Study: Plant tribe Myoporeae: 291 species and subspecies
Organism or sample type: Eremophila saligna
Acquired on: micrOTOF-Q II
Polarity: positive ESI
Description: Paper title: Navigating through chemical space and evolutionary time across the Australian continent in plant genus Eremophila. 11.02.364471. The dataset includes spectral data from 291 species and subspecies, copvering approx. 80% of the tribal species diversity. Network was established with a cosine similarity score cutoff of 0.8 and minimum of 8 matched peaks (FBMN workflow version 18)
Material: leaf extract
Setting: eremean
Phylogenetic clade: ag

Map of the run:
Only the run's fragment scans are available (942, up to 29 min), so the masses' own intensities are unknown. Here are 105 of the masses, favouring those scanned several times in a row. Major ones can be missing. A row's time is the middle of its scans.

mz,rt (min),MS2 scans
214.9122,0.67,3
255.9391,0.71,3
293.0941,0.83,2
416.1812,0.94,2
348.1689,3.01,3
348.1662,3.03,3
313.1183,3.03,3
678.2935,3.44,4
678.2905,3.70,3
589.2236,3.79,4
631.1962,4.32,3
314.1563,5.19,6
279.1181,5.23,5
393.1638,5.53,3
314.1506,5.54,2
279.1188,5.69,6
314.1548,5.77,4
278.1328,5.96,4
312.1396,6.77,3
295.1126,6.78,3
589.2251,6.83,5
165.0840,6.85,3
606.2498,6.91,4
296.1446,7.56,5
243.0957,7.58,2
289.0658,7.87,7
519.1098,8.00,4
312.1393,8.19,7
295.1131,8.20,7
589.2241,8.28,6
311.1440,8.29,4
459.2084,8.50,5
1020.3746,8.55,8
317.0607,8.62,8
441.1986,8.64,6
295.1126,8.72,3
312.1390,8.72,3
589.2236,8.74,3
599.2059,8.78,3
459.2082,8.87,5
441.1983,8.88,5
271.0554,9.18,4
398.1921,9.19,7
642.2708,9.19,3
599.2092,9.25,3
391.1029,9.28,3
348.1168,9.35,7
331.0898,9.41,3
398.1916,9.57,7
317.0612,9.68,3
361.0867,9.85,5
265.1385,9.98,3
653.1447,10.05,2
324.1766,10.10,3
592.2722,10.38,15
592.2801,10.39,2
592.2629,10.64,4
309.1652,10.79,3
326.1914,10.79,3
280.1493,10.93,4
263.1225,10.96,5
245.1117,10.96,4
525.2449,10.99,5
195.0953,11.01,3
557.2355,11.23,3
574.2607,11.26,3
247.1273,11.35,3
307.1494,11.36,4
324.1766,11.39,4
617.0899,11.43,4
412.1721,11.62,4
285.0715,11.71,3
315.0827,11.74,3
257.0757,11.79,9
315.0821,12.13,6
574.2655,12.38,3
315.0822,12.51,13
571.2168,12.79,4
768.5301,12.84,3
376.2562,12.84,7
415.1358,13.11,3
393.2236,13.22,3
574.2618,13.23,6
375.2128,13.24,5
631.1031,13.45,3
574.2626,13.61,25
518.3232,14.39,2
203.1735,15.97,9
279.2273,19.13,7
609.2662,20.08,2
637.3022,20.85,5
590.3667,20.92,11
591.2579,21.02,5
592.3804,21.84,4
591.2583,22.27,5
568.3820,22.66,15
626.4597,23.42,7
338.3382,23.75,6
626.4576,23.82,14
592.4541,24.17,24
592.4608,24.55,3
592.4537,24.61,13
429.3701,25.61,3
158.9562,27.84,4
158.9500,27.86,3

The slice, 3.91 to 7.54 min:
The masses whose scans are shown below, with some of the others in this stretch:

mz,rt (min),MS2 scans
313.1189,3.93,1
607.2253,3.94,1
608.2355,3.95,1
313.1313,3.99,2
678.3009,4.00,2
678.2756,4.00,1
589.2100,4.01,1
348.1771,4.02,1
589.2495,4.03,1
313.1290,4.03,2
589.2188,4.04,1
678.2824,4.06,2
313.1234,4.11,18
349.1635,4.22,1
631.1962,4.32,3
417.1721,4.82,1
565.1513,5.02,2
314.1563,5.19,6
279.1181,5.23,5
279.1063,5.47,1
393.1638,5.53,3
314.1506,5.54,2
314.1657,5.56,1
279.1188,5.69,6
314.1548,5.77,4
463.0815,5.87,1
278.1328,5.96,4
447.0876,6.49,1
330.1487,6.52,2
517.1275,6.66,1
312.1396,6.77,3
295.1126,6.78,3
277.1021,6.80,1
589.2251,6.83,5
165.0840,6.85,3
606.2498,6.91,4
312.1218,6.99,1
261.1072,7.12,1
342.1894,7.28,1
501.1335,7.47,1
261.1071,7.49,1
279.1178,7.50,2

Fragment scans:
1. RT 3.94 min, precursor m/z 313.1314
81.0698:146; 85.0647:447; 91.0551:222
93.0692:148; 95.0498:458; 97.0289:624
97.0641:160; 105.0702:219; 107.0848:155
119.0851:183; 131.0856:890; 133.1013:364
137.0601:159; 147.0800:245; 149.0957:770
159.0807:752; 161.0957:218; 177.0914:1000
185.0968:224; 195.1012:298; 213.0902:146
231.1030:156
Likely formula C15H20O7 ([M+H]+, ion C15H21O7+).
Assigned peaks: 231.1030 = C14H15O3+; 213.0902 = C14H13O2+; 195.1012 = C11H15O3+ (loss of C4H6O4); 185.0968 = C13H13O+; 177.0914 = C11H13O2+ (loss of C4H8O5); 161.0957 = C11H13O+ (loss of C4H8O6); 159.0807 = C11H11O+ (loss of C4H10O6); 149.0957 = C10H13O+ (loss of C5H8O6); 147.0800 = C10H11O+ (loss of C5H10O6); 137.0601 = C8H9O2+ (loss of C7H12O5); 133.1013 = C10H13+ (loss of C5H8O7); 131.0856 = C10H11+ (loss of C5H10O7); 119.0851 = C9H11+ (loss of C6H10O7); 107.0848 = C8H11+; 105.0702 = C8H9+; 97.0641 = C6H9O+; 97.0289 = C5H5O2+; 95.0498 = C6H7O+; 93.0692 = C7H9+; 91.0551 = C7H7+; 85.0647 = C5H9O+; 81.0698 = C6H9+

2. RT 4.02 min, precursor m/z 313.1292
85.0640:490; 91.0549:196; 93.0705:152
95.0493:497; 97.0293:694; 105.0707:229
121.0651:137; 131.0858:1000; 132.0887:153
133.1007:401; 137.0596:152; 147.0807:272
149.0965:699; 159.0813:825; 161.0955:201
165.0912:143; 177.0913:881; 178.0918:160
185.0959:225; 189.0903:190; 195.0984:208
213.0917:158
Likely formula C15H20O7 ([M+H]+, ion C15H21O7+).
Assigned peaks: 213.0917 = C14H13O2+; 189.0903 = C12H13O2+ (loss of C3H8O5); 185.0959 = C13H13O+; 177.0913 = C11H13O2+ (loss of C4H8O5); 165.0912 = C10H13O2+ (loss of C5H8O5); 161.0955 = C11H13O+ (loss of C4H8O6); 159.0813 = C11H11O+ (loss of C4H10O6); 149.0965 = C10H13O+ (loss of C5H8O6); 147.0807 = C10H11O+ (loss of C5H10O6); 137.0596 = C8H9O2+ (loss of C7H12O5); 133.1007 = C10H13+ (loss of C5H8O7); 131.0858 = C10H11+ (loss of C5H10O7); 121.0651 = C8H9O+ (loss of C7H12O6); 105.0707 = C8H9+; 97.0293 = C5H5O2+; 95.0493 = C6H7O+; 93.0705 = C7H9+; 91.0549 = C7H7+; 85.0640 = C5H9O+

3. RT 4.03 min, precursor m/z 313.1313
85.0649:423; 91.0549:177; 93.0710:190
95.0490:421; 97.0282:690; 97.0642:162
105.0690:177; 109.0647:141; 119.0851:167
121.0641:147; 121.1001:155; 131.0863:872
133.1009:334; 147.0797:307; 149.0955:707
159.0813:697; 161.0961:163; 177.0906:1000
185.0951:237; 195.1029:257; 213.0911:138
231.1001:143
Likely formula C15H20O7 ([M+H]+, ion C15H21O7+).
Assigned peaks: 231.1001 = C14H15O3+; 213.0911 = C14H13O2+; 195.1029 = C11H15O3+ (loss of C4H6O4); 185.0951 = C13H13O+; 177.0906 = C11H13O2+ (loss of C4H8O5); 161.0961 = C11H13O+ (loss of C4H8O6); 159.0813 = C11H11O+ (loss of C4H10O6); 149.0955 = C10H13O+ (loss of C5H8O6); 147.0797 = C10H11O+ (loss of C5H10O6); 133.1009 = C10H13+ (loss of C5H8O7); 131.0863 = C10H11+ (loss of C5H10O7); 121.1001 = C9H13+ (loss of C6H8O7); 121.0641 = C8H9O+ (loss of C7H12O6); 119.0851 = C9H11+ (loss of C6H10O7); 109.0647 = C7H9O+; 105.0690 = C8H9+; 97.0642 = C6H9O+; 97.0282 = C5H5O2+; 95.0490 = C6H7O+; 93.0710 = C7H9+; 91.0549 = C7H7+; 85.0649 = C5H9O+

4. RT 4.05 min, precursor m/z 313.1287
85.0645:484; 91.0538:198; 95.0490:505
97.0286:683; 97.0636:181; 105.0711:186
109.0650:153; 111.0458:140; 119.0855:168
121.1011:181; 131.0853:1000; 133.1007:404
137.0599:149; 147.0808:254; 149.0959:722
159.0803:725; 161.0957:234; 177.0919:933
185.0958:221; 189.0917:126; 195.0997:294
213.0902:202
Likely formula C15H20O7 ([M+H]+, ion C15H21O7+).
Assigned peaks: 213.0902 = C14H13O2+; 195.0997 = C11H15O3+ (loss of C4H6O4); 189.0917 = C12H13O2+ (loss of C3H8O5); 185.0958 = C13H13O+; 177.0919 = C11H13O2+ (loss of C4H8O5); 161.0957 = C11H13O+ (loss of C4H8O6); 159.0803 = C11H11O+ (loss of C4H10O6); 149.0959 = C10H13O+ (loss of C5H8O6); 147.0808 = C10H11O+ (loss of C5H10O6); 137.0599 = C8H9O2+ (loss of C7H12O5); 133.1007 = C10H13+ (loss of C5H8O7); 131.0853 = C10H11+ (loss of C5H10O7); 121.1011 = C9H13+ (loss of C6H8O7); 119.0855 = C9H11+ (loss of C6H10O7); 111.0458 = C6H7O2+; 109.0650 = C7H9O+; 105.0711 = C8H9+; 97.0636 = C6H9O+; 97.0286 = C5H5O2+; 95.0490 = C6H7O+; 91.0538 = C7H7+; 85.0645 = C5H9O+

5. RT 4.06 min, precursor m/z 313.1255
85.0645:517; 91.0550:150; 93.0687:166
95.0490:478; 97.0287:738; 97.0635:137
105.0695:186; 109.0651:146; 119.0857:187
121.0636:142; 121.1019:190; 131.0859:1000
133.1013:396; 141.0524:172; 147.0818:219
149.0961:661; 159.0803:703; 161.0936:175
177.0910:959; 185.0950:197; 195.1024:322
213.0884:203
Composition C15H21O7+; not identified further. A better scan would help confirm this.
Assigned peaks: 213.0884 = C14H13O2+; 195.1024 = C11H15O3+ (loss of C4H6O4); 185.0950 = C13H13O+; 177.0910 = C11H13O2+ (loss of C4H8O5); 159.0803 = C11H11O+ (loss of C4H10O6); 149.0961 = C10H13O+ (loss of C5H8O6); 147.0818 = C10H11O+ (loss of C5H10O6); 133.1013 = C10H13+ (loss of C5H8O7); 131.0859 = C10H11+ (loss of C5H10O7); 121.1019 = C9H13+ (loss of C6H8O7); 121.0636 = C8H9O+ (loss of C7H12O6); 119.0857 = C9H11+ (loss of C6H10O7); 109.0651 = C7H9O+; 105.0695 = C8H9+; 97.0635 = C6H9O+; 97.0287 = C5H5O2+; 95.0490 = C6H7O+; 93.0687 = C7H9+; 91.0550 = C7H7+; 85.0645 = C5H9O+

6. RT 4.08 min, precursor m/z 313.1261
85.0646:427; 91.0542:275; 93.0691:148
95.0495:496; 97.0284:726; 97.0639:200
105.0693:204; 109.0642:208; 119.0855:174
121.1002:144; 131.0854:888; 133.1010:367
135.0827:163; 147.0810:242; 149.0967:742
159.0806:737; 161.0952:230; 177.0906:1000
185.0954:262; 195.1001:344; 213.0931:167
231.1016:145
Ion formula probably C15H21O7+. A better scan would help confirm this.
Assigned peaks: 231.1016 = C14H15O3+; 213.0931 = C14H13O2+; 195.1001 = C11H15O3+ (loss of C4H6O4); 185.0954 = C13H13O+; 177.0906 = C11H13O2+ (loss of C4H8O5); 161.0952 = C11H13O+ (loss of C4H8O6); 159.0806 = C11H11O+ (loss of C4H10O6); 149.0967 = C10H13O+ (loss of C5H8O6); 147.0810 = C10H11O+ (loss of C5H10O6); 133.1010 = C10H13+ (loss of C5H8O7); 131.0854 = C10H11+ (loss of C5H10O7); 121.1002 = C9H13+ (loss of C6H8O7); 119.0855 = C9H11+ (loss of C6H10O7); 109.0642 = C7H9O+; 105.0693 = C8H9+; 97.0639 = C6H9O+; 97.0284 = C5H5O2+; 95.0495 = C6H7O+; 93.0691 = C7H9+; 91.0542 = C7H7+; 85.0646 = C5H9O+

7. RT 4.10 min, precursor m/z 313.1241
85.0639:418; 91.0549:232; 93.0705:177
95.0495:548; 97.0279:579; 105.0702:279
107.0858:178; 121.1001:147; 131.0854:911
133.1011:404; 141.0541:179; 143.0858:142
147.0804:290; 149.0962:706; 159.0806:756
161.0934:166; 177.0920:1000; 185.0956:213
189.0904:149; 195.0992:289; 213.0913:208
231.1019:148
Ion formula probably C15H21O7+. A better scan would help confirm this.
Assigned peaks: 231.1019 = C14H15O3+; 213.0913 = C14H13O2+; 195.0992 = C11H15O3+ (loss of C4H6O4); 189.0904 = C12H13O2+ (loss of C3H8O5); 185.0956 = C13H13O+; 177.0920 = C11H13O2+ (loss of C4H8O5); 159.0806 = C11H11O+ (loss of C4H10O6); 149.0962 = C10H13O+ (loss of C5H8O6); 147.0804 = C10H11O+ (loss of C5H10O6); 143.0858 = C11H11+ (loss of C4H10O7); 141.0541 = C7H9O3+ (loss of C8H12O4); 133.1011 = C10H13+ (loss of C5H8O7); 131.0854 = C10H11+ (loss of C5H10O7); 121.1001 = C9H13+ (loss of C6H8O7); 107.0858 = C8H11+; 105.0702 = C8H9+; 97.0279 = C5H5O2+; 95.0495 = C6H7O+; 93.0705 = C7H9+; 91.0549 = C7H7+; 85.0639 = C5H9O+

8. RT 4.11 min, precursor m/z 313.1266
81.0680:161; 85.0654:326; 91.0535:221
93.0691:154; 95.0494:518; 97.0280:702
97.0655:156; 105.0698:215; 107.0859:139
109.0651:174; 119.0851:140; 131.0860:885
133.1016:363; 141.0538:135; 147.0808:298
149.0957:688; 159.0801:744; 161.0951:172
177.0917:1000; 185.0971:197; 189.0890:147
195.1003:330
Ion formula probably C15H21O7+. A better scan would help confirm this.
Assigned peaks: 195.1003 = C11H15O3+ (loss of C4H6O4); 189.0890 = C12H13O2+ (loss of C3H8O5); 185.0971 = C13H13O+; 177.0917 = C11H13O2+ (loss of C4H8O5); 161.0951 = C11H13O+ (loss of C4H8O6); 159.0801 = C11H11O+ (loss of C4H10O6); 149.0957 = C10H13O+ (loss of C5H8O6); 147.0808 = C10H11O+ (loss of C5H10O6); 141.0538 = C7H9O3+ (loss of C8H12O4); 133.1016 = C10H13+ (loss of C5H8O7); 131.0860 = C10H11+ (loss of C5H10O7); 119.0851 = C9H11+ (loss of C6H10O7); 109.0651 = C7H9O+; 107.0859 = C8H11+; 105.0698 = C8H9+; 97.0655 = C6H9O+; 97.0280 = C5H5O2+; 95.0494 = C6H7O+; 93.0691 = C7H9+; 91.0535 = C7H7+; 85.0654 = C5H9O+; 81.0680 = C6H9+

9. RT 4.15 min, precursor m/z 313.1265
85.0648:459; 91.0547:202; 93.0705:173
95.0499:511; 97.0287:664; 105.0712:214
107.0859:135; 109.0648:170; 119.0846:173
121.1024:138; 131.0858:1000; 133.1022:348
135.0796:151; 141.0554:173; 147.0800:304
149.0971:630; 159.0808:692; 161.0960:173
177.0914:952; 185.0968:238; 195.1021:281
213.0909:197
Likely formula C15H20O7 ([M+H]+, ion C15H21O7+).
Assigned peaks: 213.0909 = C14H13O2+; 195.1021 = C11H15O3+ (loss of C4H6O4); 185.0968 = C13H13O+; 177.0914 = C11H13O2+ (loss of C4H8O5); 161.0960 = C11H13O+ (loss of C4H8O6); 159.0808 = C11H11O+ (loss of C4H10O6); 149.0971 = C10H13O+ (loss of C5H8O6); 147.0800 = C10H11O+ (loss of C5H10O6); 141.0554 = C7H9O3+ (loss of C8H12O4); 135.0796 = C9H11O+ (loss of C6H10O6); 133.1022 = C10H13+ (loss of C5H8O7); 131.0858 = C10H11+ (loss of C5H10O7); 121.1024 = C9H13+ (loss of C6H8O7); 119.0846 = C9H11+ (loss of C6H10O7); 109.0648 = C7H9O+; 107.0859 = C8H11+; 105.0712 = C8H9+; 97.0287 = C5H5O2+; 95.0499 = C6H7O+; 93.0705 = C7H9+; 91.0547 = C7H7+; 85.0648 = C5H9O+

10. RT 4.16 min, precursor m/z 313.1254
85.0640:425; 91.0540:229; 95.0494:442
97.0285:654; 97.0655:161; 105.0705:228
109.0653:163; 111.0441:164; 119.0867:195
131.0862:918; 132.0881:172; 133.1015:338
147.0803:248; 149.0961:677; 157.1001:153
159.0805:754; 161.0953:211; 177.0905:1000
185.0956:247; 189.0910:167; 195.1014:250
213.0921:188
Ion formula probably C15H21O7+. A better scan would help confirm this.
Assigned peaks: 213.0921 = C14H13O2+; 195.1014 = C11H15O3+ (loss of C4H6O4); 189.0910 = C12H13O2+ (loss of C3H8O5); 185.0956 = C13H13O+; 177.0905 = C11H13O2+ (loss of C4H8O5); 161.0953 = C11H13O+ (loss of C4H8O6); 159.0805 = C11H11O+ (loss of C4H10O6); 157.1001 = C12H13+ (loss of C3H8O7); 149.0961 = C10H13O+ (loss of C5H8O6); 147.0803 = C10H11O+ (loss of C5H10O6); 133.1015 = C10H13+ (loss of C5H8O7); 131.0862 = C10H11+ (loss of C5H10O7); 119.0867 = C9H11+ (loss of C6H10O7); 111.0441 = C6H7O2+; 109.0653 = C7H9O+; 105.0705 = C8H9+; 97.0655 = C6H9O+; 97.0285 = C5H5O2+; 95.0494 = C6H7O+; 91.0540 = C7H7+; 85.0640 = C5H9O+

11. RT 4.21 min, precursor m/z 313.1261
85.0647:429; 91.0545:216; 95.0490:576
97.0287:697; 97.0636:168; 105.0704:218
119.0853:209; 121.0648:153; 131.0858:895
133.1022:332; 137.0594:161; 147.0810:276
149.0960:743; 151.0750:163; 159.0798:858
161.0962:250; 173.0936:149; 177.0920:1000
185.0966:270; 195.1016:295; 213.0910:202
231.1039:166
Ion formula probably C15H21O7+. A better scan would help confirm this.
Assigned peaks: 231.1039 = C14H15O3+; 213.0910 = C14H13O2+; 195.1016 = C11H15O3+ (loss of C4H6O4); 185.0966 = C13H13O+; 177.0920 = C11H13O2+ (loss of C4H8O5); 161.0962 = C11H13O+ (loss of C4H8O6); 159.0798 = C11H11O+ (loss of C4H10O6); 151.0750 = C9H11O2+ (loss of C6H10O5); 149.0960 = C10H13O+ (loss of C5H8O6); 147.0810 = C10H11O+ (loss of C5H10O6); 137.0594 = C8H9O2+ (loss of C7H12O5); 133.1022 = C10H13+ (loss of C5H8O7); 131.0858 = C10H11+ (loss of C5H10O7); 121.0648 = C8H9O+ (loss of C7H12O6); 119.0853 = C9H11+ (loss of C6H10O7); 105.0704 = C8H9+; 97.0636 = C6H9O+; 97.0287 = C5H5O2+; 95.0490 = C6H7O+; 91.0545 = C7H7+; 85.0647 = C5H9O+

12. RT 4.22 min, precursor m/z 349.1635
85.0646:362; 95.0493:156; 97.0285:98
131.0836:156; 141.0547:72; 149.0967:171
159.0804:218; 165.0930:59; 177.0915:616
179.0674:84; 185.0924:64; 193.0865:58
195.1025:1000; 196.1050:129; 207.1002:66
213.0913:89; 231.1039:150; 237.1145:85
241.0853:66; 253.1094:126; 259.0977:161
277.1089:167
Ion formula probably C19H25O6+.
Assigned peaks: 277.1089 = C15H17O5+ (loss of C4H8O); 259.0977 = C15H15O4+ (loss of C4H10O2); 253.1094 = C13H17O5+ (loss of C6H8O); 237.1145 = C13H17O4+ (loss of C6H8O2); 231.1039 = C14H15O3+ (loss of C5H10O3); 213.0913 = C14H13O2+ (loss of C5H12O4); 207.1002 = C12H15O3+ (loss of C7H10O3); 195.1025 = C11H15O3+ (loss of C8H10O3); 193.0865 = C11H13O3+ (loss of C8H12O3); 177.0915 = C11H13O2+ (loss of C8H12O4); 159.0804 = C11H11O+ (loss of C8H14O5); 149.0967 = C10H13O+; 141.0547 = C7H9O3+; 131.0836 = C10H11+; 97.0285 = C5H5O2+; 95.0493 = C6H7O+; 85.0646 = C5H9O+

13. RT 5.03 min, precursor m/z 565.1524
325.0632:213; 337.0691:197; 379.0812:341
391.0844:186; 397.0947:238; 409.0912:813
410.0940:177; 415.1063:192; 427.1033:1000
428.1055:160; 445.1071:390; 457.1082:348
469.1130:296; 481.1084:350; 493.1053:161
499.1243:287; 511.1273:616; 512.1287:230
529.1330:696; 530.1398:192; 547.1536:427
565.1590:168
Likely formula C26H28O14 ([M+H]+, ion C26H29O14+). A better scan would help confirm this.
Assigned peaks: 565.1590 = C26H29O14+ precursor; 529.1330 = C26H25O12+ (loss of 2 H2O); 511.1273 = C26H23O11+ (loss of 3 H2O); 499.1243 = C25H23O11+; 481.1084 = C25H21O10+; 469.1130 = C24H21O10+; 457.1082 = C23H21O10+ (loss of C3H8O4); 391.0844 = C15H19O12+ (loss of C11H10O2); 337.0691 = C19H13O6+

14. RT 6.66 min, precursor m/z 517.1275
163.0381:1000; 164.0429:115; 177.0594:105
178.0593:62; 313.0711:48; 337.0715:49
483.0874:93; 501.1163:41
Likely Isochlorogenic acid A, O=C(C=Cc1ccc(O)c(O)c1)OC1CC(O)(C(=O)O)CC(OC(=O)C=Cc2ccc(O)c(O)c2)C1O or a close isomer (C25H24O12, [M+H]+).
Candidates for C25H24O12 [M+H]+, with the chance of each: Isochlorogenic acid A, O=C(C=Cc1ccc(O)c(O)c1)OC1CC(O)(C(=O)O)CC(OC(=O)C=Cc2ccc(O)c(O)c2)C1O, p=40%; 3,4-di-O-caffeoylquinic acid, O=C(C=Cc1ccc(O)c(O)c1)OC1CC(O)(C(=O)O)CC(O)C1OC(=O)C=Cc1ccc(O)c(O)c1, p=17%; Cynarin, O=C(C=Cc1ccc(O)c(O)c1)OC1CC(OC(=O)C=Cc2ccc(O)c(O)c2)(C(=O)O)CC(O)C1O, p=13%; 1,4-Dicaffeoylquinic acid, O=C(C=Cc1ccc(O)c(O)c1)OC1C(O)CC(OC(=O)C=Cc2ccc(O)c(O)c2)(C(=O)O)CC1O, p=6%; not listed, p=24%
Assigned peaks: 483.0874 = C24H19O11+; 337.0715 = C19H13O6+ (loss of C6H12O6); 313.0711 = C17H13O6+; 163.0381 = C9H7O3+

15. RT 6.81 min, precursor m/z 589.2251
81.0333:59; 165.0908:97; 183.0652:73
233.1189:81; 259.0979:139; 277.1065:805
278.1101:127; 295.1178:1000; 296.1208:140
Ion formula probably C30H37O12+.
Assigned peaks: 295.1178 = C15H19O6+; 277.1065 = C15H17O5+; 259.0979 = C15H15O4+; 233.1189 = C14H17O3+; 183.0652 = C9H11O4+; 165.0908 = C10H13O2+; 81.0333 = C5H5O+

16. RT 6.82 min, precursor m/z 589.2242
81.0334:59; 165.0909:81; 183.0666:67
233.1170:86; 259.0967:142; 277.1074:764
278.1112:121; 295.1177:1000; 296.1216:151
Ion formula probably C30H37O12+.
Assigned peaks: 295.1177 = C15H19O6+; 277.1074 = C15H17O5+; 259.0967 = C15H15O4+; 233.1170 = C14H17O3+; 183.0666 = C9H11O4+; 165.0909 = C10H13O2+; 81.0334 = C5H5O+

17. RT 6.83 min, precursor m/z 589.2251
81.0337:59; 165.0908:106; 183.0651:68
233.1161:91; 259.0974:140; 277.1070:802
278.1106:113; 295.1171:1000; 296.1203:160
Ion formula probably C30H37O12+.
Assigned peaks: 295.1171 = C15H19O6+; 277.1070 = C15H17O5+; 259.0974 = C15H15O4+; 233.1161 = C14H17O3+; 183.0651 = C9H11O4+; 165.0908 = C10H13O2+; 81.0337 = C5H5O+

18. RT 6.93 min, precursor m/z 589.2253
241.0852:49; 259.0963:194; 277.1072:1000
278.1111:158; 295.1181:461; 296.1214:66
Ion formula probably C30H37O12+.
Assigned peaks: 295.1181 = C15H19O6+; 277.1072 = C15H17O5+; 259.0963 = C15H15O4+; 241.0852 = C15H13O3+

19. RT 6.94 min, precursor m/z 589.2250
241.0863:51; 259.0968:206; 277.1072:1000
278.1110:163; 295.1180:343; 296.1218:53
Ion formula probably C30H37O12+.
Assigned peaks: 295.1180 = C15H19O6+; 277.1072 = C15H17O5+; 259.0968 = C15H15O4+; 241.0863 = C15H13O3+

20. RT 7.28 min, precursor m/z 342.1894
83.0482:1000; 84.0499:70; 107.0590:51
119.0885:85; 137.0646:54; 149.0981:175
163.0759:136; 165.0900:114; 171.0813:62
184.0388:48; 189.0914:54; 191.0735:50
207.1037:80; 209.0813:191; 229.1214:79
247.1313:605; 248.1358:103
Likely formula C17H24O6 ([M+NH4]+, ion C17H28NO6+).
Candidates for C17H24O6 [M+NH4]+, with the chance of each: CC=C(C)C(=O)OC1C=C(CO)C(=O)C(OC(C)=O)C1C(C)C, p=22%; CC=C(C)C(=O)OC1C(=O)C(CO)=CC(OC(C)=O)C1C(C)C, p=11%; CC=C(C)C(=O)OC1C=C(COC(C)=O)C(=O)C(O)C1C(C)C, p=10%; CC=C(C)C(=O)OCC1=CC(O)C(C(C)C)C(OC(C)=O)C1=O (in silico), p=3%; not listed, p=54%
Assigned peaks: 247.1313 = C15H19O3+; 229.1214 = C15H17O2+; 209.0813 = C11H13O4+ (loss of C6H15NO2); 184.0388 = C11H6NO2+; 171.0813 = C12H11O+; 165.0900 = C10H13O2+ (loss of C7H15NO4); 163.0759 = C10H11O2+ (loss of C7H17NO4); 83.0482 = C5H7O+

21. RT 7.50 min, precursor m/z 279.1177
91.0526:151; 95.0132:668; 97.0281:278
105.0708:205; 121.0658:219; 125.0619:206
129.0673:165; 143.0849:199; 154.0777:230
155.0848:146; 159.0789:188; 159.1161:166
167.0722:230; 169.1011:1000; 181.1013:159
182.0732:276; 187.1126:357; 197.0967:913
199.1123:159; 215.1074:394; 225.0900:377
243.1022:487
Reads as calcium adduct ion (CaC13H21NO3+).

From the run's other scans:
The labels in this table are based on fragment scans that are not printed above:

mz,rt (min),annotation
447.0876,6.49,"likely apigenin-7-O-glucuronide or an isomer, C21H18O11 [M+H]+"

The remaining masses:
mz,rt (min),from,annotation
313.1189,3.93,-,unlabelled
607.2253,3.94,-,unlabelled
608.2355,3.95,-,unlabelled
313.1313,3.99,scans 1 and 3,probably C15H20O7 [M+H]+
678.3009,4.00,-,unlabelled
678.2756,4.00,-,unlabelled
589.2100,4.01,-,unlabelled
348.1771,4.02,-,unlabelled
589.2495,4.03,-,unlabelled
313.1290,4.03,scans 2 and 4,probably C15H20O7 [M+H]+
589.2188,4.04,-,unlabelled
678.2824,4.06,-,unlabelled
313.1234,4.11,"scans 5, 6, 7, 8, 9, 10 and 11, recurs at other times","probably C15H20O7 [M+H]+ (perhaps background, or a peak's tail)"
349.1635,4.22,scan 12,tentatively C19H25O6+
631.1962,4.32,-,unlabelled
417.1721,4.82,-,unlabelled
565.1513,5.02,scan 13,probably C26H28O14 [M+H]+
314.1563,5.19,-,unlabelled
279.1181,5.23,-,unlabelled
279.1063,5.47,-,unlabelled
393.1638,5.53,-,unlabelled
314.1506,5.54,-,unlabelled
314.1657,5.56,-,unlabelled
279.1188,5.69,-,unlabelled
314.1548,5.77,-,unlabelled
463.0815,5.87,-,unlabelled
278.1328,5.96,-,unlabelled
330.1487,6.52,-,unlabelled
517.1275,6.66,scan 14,"likely Isochlorogenic acid A or an isomer, C25H24O12 [M+H]+"
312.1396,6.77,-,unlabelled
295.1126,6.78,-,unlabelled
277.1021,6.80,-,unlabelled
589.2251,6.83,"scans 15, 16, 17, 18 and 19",tentatively C30H37O12+
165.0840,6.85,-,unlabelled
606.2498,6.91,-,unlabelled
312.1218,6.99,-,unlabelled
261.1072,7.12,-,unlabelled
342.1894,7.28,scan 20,probably C17H24O6 [M+NH4]+
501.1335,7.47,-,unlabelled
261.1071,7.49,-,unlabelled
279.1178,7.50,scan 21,probably a calcium adduct ion